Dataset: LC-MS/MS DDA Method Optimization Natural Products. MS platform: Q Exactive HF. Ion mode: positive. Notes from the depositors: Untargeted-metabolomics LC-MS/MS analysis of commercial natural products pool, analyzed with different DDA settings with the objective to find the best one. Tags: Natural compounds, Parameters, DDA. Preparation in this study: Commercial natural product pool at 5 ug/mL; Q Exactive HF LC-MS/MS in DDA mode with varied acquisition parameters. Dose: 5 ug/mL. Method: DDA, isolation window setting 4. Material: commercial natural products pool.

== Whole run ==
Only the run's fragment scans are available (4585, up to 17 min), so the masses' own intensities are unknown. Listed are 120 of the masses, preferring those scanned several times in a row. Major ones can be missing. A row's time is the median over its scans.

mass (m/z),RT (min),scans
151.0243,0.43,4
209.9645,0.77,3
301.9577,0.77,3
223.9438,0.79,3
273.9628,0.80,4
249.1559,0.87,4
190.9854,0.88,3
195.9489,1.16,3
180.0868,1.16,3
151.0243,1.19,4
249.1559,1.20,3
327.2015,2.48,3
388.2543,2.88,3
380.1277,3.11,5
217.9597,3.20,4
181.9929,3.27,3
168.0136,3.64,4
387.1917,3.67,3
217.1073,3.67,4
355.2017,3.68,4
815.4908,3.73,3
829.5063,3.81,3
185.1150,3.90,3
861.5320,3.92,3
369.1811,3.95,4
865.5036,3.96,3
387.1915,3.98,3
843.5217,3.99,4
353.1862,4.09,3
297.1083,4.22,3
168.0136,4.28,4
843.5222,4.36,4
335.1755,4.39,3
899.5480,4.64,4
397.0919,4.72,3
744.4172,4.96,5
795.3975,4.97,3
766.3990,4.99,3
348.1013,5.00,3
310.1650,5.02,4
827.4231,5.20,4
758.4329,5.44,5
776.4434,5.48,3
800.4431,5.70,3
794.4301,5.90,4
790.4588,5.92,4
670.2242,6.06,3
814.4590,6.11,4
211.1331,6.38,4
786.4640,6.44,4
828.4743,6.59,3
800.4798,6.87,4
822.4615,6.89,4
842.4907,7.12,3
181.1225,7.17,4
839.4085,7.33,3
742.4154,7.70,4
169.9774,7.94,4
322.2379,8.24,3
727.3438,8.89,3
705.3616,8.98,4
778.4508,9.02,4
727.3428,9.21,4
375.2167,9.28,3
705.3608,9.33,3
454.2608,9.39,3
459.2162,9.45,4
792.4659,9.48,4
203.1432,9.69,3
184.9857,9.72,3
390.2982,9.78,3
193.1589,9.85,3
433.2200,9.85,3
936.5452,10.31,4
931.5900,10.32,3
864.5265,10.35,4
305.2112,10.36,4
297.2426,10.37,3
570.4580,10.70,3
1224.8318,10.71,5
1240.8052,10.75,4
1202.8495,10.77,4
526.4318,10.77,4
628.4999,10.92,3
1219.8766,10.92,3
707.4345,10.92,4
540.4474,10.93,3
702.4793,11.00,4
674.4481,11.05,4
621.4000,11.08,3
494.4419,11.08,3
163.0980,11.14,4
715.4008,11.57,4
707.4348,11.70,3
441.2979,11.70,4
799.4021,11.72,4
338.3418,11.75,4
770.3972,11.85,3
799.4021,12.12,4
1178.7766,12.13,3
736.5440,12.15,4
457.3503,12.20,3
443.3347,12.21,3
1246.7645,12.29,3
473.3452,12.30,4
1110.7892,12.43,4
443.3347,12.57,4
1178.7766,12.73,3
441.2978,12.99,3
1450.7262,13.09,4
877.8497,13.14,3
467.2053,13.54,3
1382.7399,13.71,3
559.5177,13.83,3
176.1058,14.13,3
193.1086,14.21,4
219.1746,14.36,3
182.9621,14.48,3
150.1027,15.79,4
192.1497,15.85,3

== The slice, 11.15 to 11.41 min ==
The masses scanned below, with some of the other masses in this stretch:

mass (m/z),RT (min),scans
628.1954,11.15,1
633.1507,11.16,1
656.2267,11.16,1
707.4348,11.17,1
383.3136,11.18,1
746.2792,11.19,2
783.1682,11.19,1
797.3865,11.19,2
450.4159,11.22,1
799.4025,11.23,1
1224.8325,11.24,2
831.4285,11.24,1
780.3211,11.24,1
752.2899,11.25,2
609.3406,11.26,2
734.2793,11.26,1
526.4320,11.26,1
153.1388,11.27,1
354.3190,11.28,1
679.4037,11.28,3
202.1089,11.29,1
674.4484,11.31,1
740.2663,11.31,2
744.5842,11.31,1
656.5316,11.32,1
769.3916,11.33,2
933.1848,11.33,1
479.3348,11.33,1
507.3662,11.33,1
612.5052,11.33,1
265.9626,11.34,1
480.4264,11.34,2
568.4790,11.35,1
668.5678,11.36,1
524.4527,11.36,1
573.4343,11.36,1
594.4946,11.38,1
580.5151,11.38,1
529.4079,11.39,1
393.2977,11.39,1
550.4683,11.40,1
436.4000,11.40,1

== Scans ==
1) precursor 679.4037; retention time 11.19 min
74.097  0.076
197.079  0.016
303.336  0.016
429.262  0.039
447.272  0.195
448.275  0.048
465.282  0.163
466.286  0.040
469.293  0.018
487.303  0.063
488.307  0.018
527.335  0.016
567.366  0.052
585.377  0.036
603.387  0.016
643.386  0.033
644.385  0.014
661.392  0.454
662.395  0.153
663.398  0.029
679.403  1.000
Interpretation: [M+Na]+ of C35H60O11; a weak lead is Monensin B, COC(C(C)C(=O)O)C(C)C1OC2(CCC(C)(C3CCC(C)(C4OC(C5OC(O)(CO)C(C)CC5C)CC4C)O3)O2)CC(O)C1C or something close to it. (p = 0.51).
Annotated peaks:
429.262: C24H38NaO5+
447.272: C24H40NaO6+
465.282: C24H42NaO7+
487.303: C27H44NaO6+ (loss of C8H16O5)
585.377: C33H54NaO7+ (loss of C2H6O4)
661.392: C35H58NaO10+ (loss of H2O)
679.403: C35H60NaO11+ (precursor)
Chance of each structure for C35H60O11 [M+Na]+:
0.36 Monensin B, COC(C(C)C(=O)O)C(C)C1OC2(CCC(C)(C3CCC(C)(C4OC(C5OC(O)(CO)C(C)CC5C)CC4C)O3)O2)CC(O)C1C
0.64 other

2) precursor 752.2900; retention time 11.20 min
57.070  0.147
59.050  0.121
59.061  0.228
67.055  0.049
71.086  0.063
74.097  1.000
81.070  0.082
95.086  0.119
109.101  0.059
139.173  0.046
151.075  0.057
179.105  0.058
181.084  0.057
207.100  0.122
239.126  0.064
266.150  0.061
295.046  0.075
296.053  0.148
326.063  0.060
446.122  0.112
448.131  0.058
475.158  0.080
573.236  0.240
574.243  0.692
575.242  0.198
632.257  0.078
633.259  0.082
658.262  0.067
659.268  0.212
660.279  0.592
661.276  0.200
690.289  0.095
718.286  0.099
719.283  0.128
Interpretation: Ion C37H47NNaO14+, likely [M+Na]+ of C37H47NO14; structure open. (p = 0.81).
Annotated peaks:
57.070: C4H9+
59.050: C3H7O+
67.055: C5H7+
71.086: C5H11+
74.097: C4H12N+
81.070: C6H9+
95.086: C7H11+
109.101: C8H13+
151.075: C9H11O2+
179.105: C9H16NaO2+
181.084: C8H14NaO3+
207.100: C10H16NaO3+
239.126: C11H20NaO4+
295.046: C13H11O8+
296.053: C14H11NNaO5+
326.063: C15H13NNaO6+
446.122: C23H21NNaO7+
475.158: C22H28NaO10+
574.243: C31H37NNaO8+ (loss of C6H10O6)
658.262: C35H41NNaO10+ (loss of C2H6O4)
659.268: C32H44NaO13+ (loss of C5H3NO)
660.279: C35H43NNaO10+ (loss of C2H4O4)
661.276: C33H43NO13+•
690.289: C36H45NNaO11+ (loss of CH2O3)

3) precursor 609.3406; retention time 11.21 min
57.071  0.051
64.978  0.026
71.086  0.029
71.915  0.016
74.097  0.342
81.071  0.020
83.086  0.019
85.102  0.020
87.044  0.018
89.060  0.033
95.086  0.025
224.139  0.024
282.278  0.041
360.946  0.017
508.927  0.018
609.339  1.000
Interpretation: By mass alone: 95.086 C7H11+, 89.060 C4H9O2+, 87.044 C4H7O2+, 85.102 C6H13+, 83.086 C6H11+.

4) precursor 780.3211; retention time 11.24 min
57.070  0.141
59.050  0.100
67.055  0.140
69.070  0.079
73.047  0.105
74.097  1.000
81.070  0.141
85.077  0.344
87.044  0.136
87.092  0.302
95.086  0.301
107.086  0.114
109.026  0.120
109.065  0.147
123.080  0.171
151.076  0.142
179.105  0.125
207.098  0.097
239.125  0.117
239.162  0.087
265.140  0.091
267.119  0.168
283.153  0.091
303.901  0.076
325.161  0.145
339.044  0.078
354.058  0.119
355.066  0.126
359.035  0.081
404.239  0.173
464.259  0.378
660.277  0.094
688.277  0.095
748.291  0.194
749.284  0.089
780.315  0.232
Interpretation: By mass alone: 151.076 C9H11O2+, 109.065 C7H9O+, 107.086 C8H11+, 95.086 C7H11+, 87.092 C4H11N2+, 87.044 C4H7O2+, 85.077 C4H9N2+, 81.070 C6H9+, 69.070 C5H9+, 59.050 C3H7O+.

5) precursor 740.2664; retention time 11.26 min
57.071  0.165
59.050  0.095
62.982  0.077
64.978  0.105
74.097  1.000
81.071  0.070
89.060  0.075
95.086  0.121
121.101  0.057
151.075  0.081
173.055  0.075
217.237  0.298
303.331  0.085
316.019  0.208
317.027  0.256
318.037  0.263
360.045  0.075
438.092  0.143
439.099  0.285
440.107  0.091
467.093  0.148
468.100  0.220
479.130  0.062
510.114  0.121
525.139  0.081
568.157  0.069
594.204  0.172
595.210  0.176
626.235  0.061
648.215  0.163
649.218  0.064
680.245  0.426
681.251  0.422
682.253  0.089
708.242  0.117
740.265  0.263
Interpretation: Neutral losses: CH4O to 708.242, C2H4O2 to 680.245. By mass alone: 121.101 C9H13+, 95.086 C7H11+.

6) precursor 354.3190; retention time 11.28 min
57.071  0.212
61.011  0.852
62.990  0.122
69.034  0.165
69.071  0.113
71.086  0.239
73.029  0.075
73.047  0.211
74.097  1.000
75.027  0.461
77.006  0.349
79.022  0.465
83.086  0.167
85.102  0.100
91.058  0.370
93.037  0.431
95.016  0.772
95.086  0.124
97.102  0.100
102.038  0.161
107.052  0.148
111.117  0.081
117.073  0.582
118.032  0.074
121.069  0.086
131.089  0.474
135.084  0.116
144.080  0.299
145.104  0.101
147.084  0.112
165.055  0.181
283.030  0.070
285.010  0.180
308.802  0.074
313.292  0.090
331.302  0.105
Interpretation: By mass alone: 111.117 C8H15+, 95.086 C7H11+, 83.086 C6H11+, 73.029 C3H5O2+, 69.034 C4H5O+.

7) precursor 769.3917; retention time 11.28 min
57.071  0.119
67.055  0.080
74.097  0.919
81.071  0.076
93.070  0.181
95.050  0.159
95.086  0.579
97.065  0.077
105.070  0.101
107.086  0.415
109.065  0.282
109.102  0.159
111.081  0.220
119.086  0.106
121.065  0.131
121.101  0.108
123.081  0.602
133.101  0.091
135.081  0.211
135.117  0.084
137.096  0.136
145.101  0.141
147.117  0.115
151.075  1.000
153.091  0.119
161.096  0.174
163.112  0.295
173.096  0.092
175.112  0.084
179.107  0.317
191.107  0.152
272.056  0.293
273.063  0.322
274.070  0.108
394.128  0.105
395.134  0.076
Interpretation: Ion C41H57N2O12+, likely [M+H]+ of C41H56N2O12; structure open. (p = 0.86).
Annotated peaks:
57.071: C4H9+
67.055: C5H7+
74.097: C4H12N+
81.071: C6H9+
93.070: C7H9+
95.050: C6H7O+
95.086: C7H11+
97.065: C6H9O+
105.070: C8H9+
107.086: C8H11+
109.065: C7H9O+
109.102: C8H13+
111.081: C7H11O+
119.086: C9H11+
121.065: C8H9O+
121.101: C9H13+
123.081: C8H11O+
133.101: C10H13+
135.081: C9H11O+
135.117: C10H15+
137.096: C9H13O+
145.101: C11H13+
147.117: C11H15+
151.075: C9H11O2+
153.091: C9H13O2+
161.096: C11H13O+
163.112: C11H15O+
173.096: C12H13O+
175.112: C12H15O+
179.107: C11H15O2+
191.107: C12H15O2+
272.056: C14H10NO5+
273.063: C14H11NO5+•
274.070: C11H14O8+•
394.128: C22H20NO6+
395.134: C19H23O9+
Chance of each structure for C41H56N2O12 [M+H]+:
0.29 CCN(CC)C(=O)COc1cc2c(O)c3c(O)c(C)c4c(c13)C(=O)C(C)(OC=CC(OC)C(C)C(O)C(C)C(O)C(C)C(O)C(C)C=CC=C(C)C(=O)N2)O4
0.07 CCCNCc1c2c(O)c3c(O)c(C)c4c(c3c1O)C(=O)C(C)(OC=CC(OC)C(C)C(OC(C)=O)C(C)C(O)C(C)C(O)C(C)C=CC=C(C)C(=O)N2)O4
0.64 other

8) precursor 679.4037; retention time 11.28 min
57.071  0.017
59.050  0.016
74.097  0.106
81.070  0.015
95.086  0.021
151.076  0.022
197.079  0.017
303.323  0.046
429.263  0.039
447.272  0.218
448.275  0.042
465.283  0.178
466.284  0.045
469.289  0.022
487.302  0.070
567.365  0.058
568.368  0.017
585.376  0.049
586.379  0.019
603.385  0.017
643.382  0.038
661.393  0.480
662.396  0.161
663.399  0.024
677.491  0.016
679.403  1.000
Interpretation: [M+Na]+ of C35H60O11; a weak lead is Monensin B, COC(C(C)C(=O)O)C(C)C1OC2(CCC(C)(C3CCC(C)(C4OC(C5OC(O)(CO)C(C)CC5C)CC4C)O3)O2)CC(O)C1C or something close to it. (p = 0.52).
Annotated peaks:
95.086: C7H11+
151.076: C9H11O2+
429.263: C24H38NaO5+
447.272: C24H40NaO6+
465.283: C24H42NaO7+
585.376: C33H54NaO7+ (loss of C2H6O4)
661.393: C35H58NaO10+ (loss of H2O)
679.403: C35H60NaO11+ (precursor)
Chance of each structure for C35H60O11 [M+Na]+:
0.43 Monensin B, COC(C(C)C(=O)O)C(C)C1OC2(CCC(C)(C3CCC(C)(C4OC(C5OC(O)(CO)C(C)CC5C)CC4C)O3)O2)CC(O)C1C
0.57 other

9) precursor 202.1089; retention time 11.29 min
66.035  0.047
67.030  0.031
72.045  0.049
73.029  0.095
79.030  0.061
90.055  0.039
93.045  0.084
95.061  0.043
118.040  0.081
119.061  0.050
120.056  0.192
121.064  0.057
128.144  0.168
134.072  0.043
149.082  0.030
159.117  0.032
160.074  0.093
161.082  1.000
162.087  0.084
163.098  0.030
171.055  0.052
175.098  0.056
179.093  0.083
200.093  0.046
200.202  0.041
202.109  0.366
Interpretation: Best ion formula, uncertain: C10H12N5+. (p = 0.86).
Annotated peaks:
66.035: C4H4N+ (loss of C6H8N4)
79.030: C4H3N2+ (loss of C6H9N3)
93.045: C5H5N2+ (loss of C5H7N3)
95.061: C5H7N2+ (loss of C5H5N3)
118.040: C6H4N3+ (loss of C4H8N2)
119.061: C7H7N2+ (loss of C3H5N3)
120.056: C6H6N3+ (loss of C4H6N2)
134.072: C7H8N3+ (loss of C3H4N2)
161.082: C8H9N4+ (loss of C2H3N)
175.098: C9H11N4+ (loss of HCN)
202.109: C10H12N5+ (precursor)

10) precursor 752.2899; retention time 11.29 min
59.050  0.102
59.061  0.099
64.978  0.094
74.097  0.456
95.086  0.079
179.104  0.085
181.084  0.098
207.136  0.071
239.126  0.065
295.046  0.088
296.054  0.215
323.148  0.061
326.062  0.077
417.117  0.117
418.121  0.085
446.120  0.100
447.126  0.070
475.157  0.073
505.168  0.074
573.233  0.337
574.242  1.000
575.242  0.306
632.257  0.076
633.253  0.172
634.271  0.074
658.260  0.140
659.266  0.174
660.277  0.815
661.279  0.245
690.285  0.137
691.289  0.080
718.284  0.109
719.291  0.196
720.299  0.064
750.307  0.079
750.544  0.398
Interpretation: Ion C37H47NNaO14+, likely [M+Na]+ of C37H47NO14; structure open. (p = 0.82).
Annotated peaks:
59.050: C3H7O+
74.097: C4H12N+
95.086: C7H11+
179.104: C9H16NaO2+
181.084: C8H14NaO3+
207.136: C11H20NaO2+
239.126: C11H20NaO4+
295.046: C13H11O8+
296.054: C14H11NNaO5+
323.148: C15H24NaO6+
417.117: C19H22NaO9+
447.126: C20H24NaO10+
505.168: C23H30NaO11+
574.242: C31H37NNaO8+ (loss of C6H10O6)
633.253: C30H42NaO13+ (loss of C7H5NO)
658.260: C32H43NaO13+•
660.277: C35H43NNaO10+ (loss of C2H4O4)

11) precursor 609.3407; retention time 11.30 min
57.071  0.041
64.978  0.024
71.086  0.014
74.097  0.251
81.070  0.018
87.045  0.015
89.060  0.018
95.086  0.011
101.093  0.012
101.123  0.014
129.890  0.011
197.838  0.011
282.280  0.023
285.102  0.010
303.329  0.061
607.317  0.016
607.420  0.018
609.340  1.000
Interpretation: By mass alone: 87.045 C4H7O2+, 81.070 C6H9+.

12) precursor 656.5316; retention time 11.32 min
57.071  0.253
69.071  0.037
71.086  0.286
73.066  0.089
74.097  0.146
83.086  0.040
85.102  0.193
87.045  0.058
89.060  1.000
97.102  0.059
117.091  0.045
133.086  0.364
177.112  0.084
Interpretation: Likely CCCCCCCCCCCCCCCCOCCOCCOCCOCCOCCOCCOCCOCCOCCO or a close isomer (C34H70O10, [M+NH4]+). (p = 0.71).
Annotated peaks:
57.071: C4H9+
71.086: C5H11+
73.066: C4H9O+
85.102: C6H13+
87.045: C4H7O2+
97.102: C7H13+
117.091: C6H13O2+

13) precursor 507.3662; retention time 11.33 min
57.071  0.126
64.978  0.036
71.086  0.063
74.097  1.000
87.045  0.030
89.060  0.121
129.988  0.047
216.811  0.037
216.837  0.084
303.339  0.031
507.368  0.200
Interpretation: By mass alone: 89.060 C4H9O2+, 71.086 C5H11+.

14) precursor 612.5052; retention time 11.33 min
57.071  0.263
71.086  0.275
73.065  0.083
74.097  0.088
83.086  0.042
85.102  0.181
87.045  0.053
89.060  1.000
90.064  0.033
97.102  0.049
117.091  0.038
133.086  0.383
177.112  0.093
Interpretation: [M+NH4]+ of C32H66O9; a weak lead is CCCCCCCCCCCCOCCOCCOCCOCCOCCOCCOCCOCCOCCCC or something close to it. (p = 0.65). Class: Organooxygen compounds.
Annotated peaks:
57.071: C4H9+
71.086: C5H11+
73.065: C4H9O+
83.086: C6H11+
85.102: C6H13+
87.045: C4H7O2+
97.102: C7H13+

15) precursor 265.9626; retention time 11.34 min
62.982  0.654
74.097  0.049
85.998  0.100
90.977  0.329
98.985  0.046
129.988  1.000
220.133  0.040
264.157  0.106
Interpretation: Reads as inorganic or metal-containing ion. (p = 0.80)

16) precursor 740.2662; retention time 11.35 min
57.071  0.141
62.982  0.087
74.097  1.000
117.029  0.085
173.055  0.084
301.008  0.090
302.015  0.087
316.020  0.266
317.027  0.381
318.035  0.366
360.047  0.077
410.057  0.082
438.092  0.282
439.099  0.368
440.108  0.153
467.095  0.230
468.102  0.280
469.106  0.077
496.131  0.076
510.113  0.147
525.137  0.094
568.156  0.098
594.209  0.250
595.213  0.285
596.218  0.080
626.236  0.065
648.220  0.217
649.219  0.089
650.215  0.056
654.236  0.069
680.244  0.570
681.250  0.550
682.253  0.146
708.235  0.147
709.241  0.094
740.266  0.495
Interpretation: Neutral losses: C6H10O4 to 594.209. By mass alone: 173.055 C6H9N2O4+.

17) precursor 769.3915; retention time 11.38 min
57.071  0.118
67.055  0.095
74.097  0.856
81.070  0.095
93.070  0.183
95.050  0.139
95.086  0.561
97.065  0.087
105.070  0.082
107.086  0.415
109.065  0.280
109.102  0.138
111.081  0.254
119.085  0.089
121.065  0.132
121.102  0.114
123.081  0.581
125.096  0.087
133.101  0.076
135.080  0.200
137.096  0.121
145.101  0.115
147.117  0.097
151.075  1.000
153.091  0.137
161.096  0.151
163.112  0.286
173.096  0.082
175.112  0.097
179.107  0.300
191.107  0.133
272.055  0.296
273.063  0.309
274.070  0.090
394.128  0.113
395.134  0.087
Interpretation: Ion C41H57N2O12+, likely [M+H]+ of C41H56N2O12; structure open. (p = 0.86).
Annotated peaks:
57.071: C4H9+
67.055: C5H7+
74.097: C4H12N+
81.070: C6H9+
93.070: C7H9+
95.050: C6H7O+
95.086: C7H11+
97.065: C6H9O+
105.070: C8H9+
107.086: C8H11+
109.065: C7H9O+
109.102: C8H13+
111.081: C7H11O+
119.085: C9H11+
121.065: C8H9O+
121.102: C9H13+
123.081: C8H11O+
125.096: C8H13O+
133.101: C10H13+
135.080: C9H11O+
137.096: C9H13O+
145.101: C11H13+
147.117: C11H15+
151.075: C9H11O2+
153.091: C9H13O2+
161.096: C11H13O+
163.112: C11H15O+
173.096: C12H13O+
175.112: C12H15O+
179.107: C11H15O2+
191.107: C12H15O2+
272.055: C14H10NO5+
273.063: C14H11NO5+•
394.128: C22H20NO6+
395.134: C19H23O9+
Chance of each structure for C41H56N2O12 [M+H]+:
0.29 CCN(CC)C(=O)COc1cc2c(O)c3c(O)c(C)c4c(c13)C(=O)C(C)(OC=CC(OC)C(C)C(O)C(C)C(O)C(C)C(O)C(C)C=CC=C(C)C(=O)N2)O4
0.07 CCCNCc1c2c(O)c3c(O)c(C)c4c(c3c1O)C(=O)C(C)(OC=CC(OC)C(C)C(OC(C)=O)C(C)C(O)C(C)C(O)C(C)C=CC=C(C)C(=O)N2)O4
0.64 other

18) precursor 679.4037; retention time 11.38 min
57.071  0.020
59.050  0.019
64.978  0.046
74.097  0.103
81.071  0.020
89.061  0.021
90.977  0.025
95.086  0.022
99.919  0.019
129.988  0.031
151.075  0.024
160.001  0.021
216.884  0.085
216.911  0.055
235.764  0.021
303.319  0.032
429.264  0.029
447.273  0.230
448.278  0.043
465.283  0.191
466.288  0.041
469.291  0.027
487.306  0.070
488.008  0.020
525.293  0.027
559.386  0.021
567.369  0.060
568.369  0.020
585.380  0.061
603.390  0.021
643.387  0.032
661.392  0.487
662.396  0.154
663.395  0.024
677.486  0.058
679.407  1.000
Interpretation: [M+Na]+ of C35H60O11; a weak lead is Monensin B, COC(C(C)C(=O)O)C(C)C1OC2(CCC(C)(C3CCC(C)(C4OC(C5OC(O)(CO)C(C)CC5C)CC4C)O3)O2)CC(O)C1C or something close to it. (p = 0.51).
Annotated peaks:
57.071: C4H9+
81.071: C6H9+
89.061: C4H9O2+
95.086: C7H11+
151.075: C9H11O2+
447.273: C24H40NaO6+
465.283: C24H42NaO7+
559.386: C30H55O9+ (loss of C5H5NaO2)
585.380: C35H53O7+
603.390: C35H55O8+
661.392: C35H58NaO10+ (loss of H2O)
679.407: C35H60NaO11+ (precursor)
Chance of each structure for C35H60O11 [M+Na]+:
0.36 Monensin B, COC(C(C)C(=O)O)C(C)C1OC2(CCC(C)(C3CCC(C)(C4OC(C5OC(O)(CO)C(C)CC5C)CC4C)O3)O2)CC(O)C1C
0.64 other

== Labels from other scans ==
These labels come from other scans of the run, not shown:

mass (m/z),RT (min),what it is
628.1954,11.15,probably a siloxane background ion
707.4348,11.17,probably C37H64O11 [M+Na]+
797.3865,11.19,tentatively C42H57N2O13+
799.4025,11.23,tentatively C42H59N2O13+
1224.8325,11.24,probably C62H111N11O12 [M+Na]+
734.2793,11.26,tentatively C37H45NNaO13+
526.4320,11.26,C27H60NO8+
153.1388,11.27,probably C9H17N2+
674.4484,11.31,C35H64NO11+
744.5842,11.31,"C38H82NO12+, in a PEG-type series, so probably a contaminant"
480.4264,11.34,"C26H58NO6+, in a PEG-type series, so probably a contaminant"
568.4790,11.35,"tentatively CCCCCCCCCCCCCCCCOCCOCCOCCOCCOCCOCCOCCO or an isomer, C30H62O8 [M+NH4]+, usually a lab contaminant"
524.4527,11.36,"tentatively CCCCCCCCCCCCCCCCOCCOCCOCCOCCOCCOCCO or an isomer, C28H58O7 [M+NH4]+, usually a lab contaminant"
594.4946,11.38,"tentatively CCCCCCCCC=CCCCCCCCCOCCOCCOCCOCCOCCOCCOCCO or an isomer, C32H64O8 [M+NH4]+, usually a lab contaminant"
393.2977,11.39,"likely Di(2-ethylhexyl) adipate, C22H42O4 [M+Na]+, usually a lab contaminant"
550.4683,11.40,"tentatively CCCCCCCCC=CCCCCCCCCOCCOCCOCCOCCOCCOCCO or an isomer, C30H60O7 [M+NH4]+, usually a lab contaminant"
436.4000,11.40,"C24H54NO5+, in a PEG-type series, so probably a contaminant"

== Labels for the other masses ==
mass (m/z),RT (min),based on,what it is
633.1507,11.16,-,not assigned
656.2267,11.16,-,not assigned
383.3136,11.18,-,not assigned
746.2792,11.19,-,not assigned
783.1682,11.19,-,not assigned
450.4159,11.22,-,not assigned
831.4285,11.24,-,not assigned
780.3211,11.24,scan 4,not assigned
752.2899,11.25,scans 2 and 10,probably C37H47NO14 [M+Na]+
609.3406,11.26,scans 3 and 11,not assigned
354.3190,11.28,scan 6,not assigned
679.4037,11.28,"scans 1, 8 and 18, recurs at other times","tentatively Monensin B or an isomer, C35H60O11 [M+Na]+ (perhaps background, or a peak's tail)"
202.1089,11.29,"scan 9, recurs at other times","tentatively C10H12N5+ (perhaps background, or a peak's tail)"
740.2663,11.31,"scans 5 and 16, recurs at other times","not assigned (perhaps background, or a peak's tail)"
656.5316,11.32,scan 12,"likely CCCCCCCCCCCCCCCCOCCOCCOCCOCCOCCOCCOCCOCCOCCO or an isomer, C34H70O10 [M+NH4]+, usually a lab contaminant"
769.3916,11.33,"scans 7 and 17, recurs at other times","probably C41H56N2O12 [M+H]+ (perhaps background, or a peak's tail)"
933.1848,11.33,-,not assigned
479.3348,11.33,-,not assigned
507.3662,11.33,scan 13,not assigned
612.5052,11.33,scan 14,"tentatively CCCCCCCCCCCCOCCOCCOCCOCCOCCOCCOCCOCCOCCCC or an isomer, C32H66O9 [M+NH4]+, usually a lab contaminant"
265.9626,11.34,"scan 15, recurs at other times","probably an inorganic or metal-containing ion (perhaps background, or a peak's tail)"
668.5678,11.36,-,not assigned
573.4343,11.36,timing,"probably [M+Na]+ of the molecule that gives 568.4790 (tentatively CCCCCCCCCCCCCCCCOCCOCCOCCOCCOCCOCCOCCO or an isomer), usually a lab contaminant"
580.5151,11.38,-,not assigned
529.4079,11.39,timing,"probably [M+Na]+ of the molecule that gives 524.4527 (tentatively CCCCCCCCCCCCCCCCOCCOCCOCCOCCOCCOCCO or an isomer), usually a lab contaminant"

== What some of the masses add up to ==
- At 11.35 min, 2 masses probably come from one molecule, tentatively CCCCCCCCCCCCCCCCOCCOCCOCCOCCOCCOCCOCCO or an isomer (C30H62O8), usually a lab contaminant: 568.4790 [M+NH4]+ and 573.4343 [M+Na]+.
- At 11.36 min, 2 masses probably come from one molecule, tentatively CCCCCCCCCCCCCCCCOCCOCCOCCOCCOCCOCCO or an isomer (C28H58O7), usually a lab contaminant: 524.4527 [M+NH4]+ and 529.4079 [M+Na]+.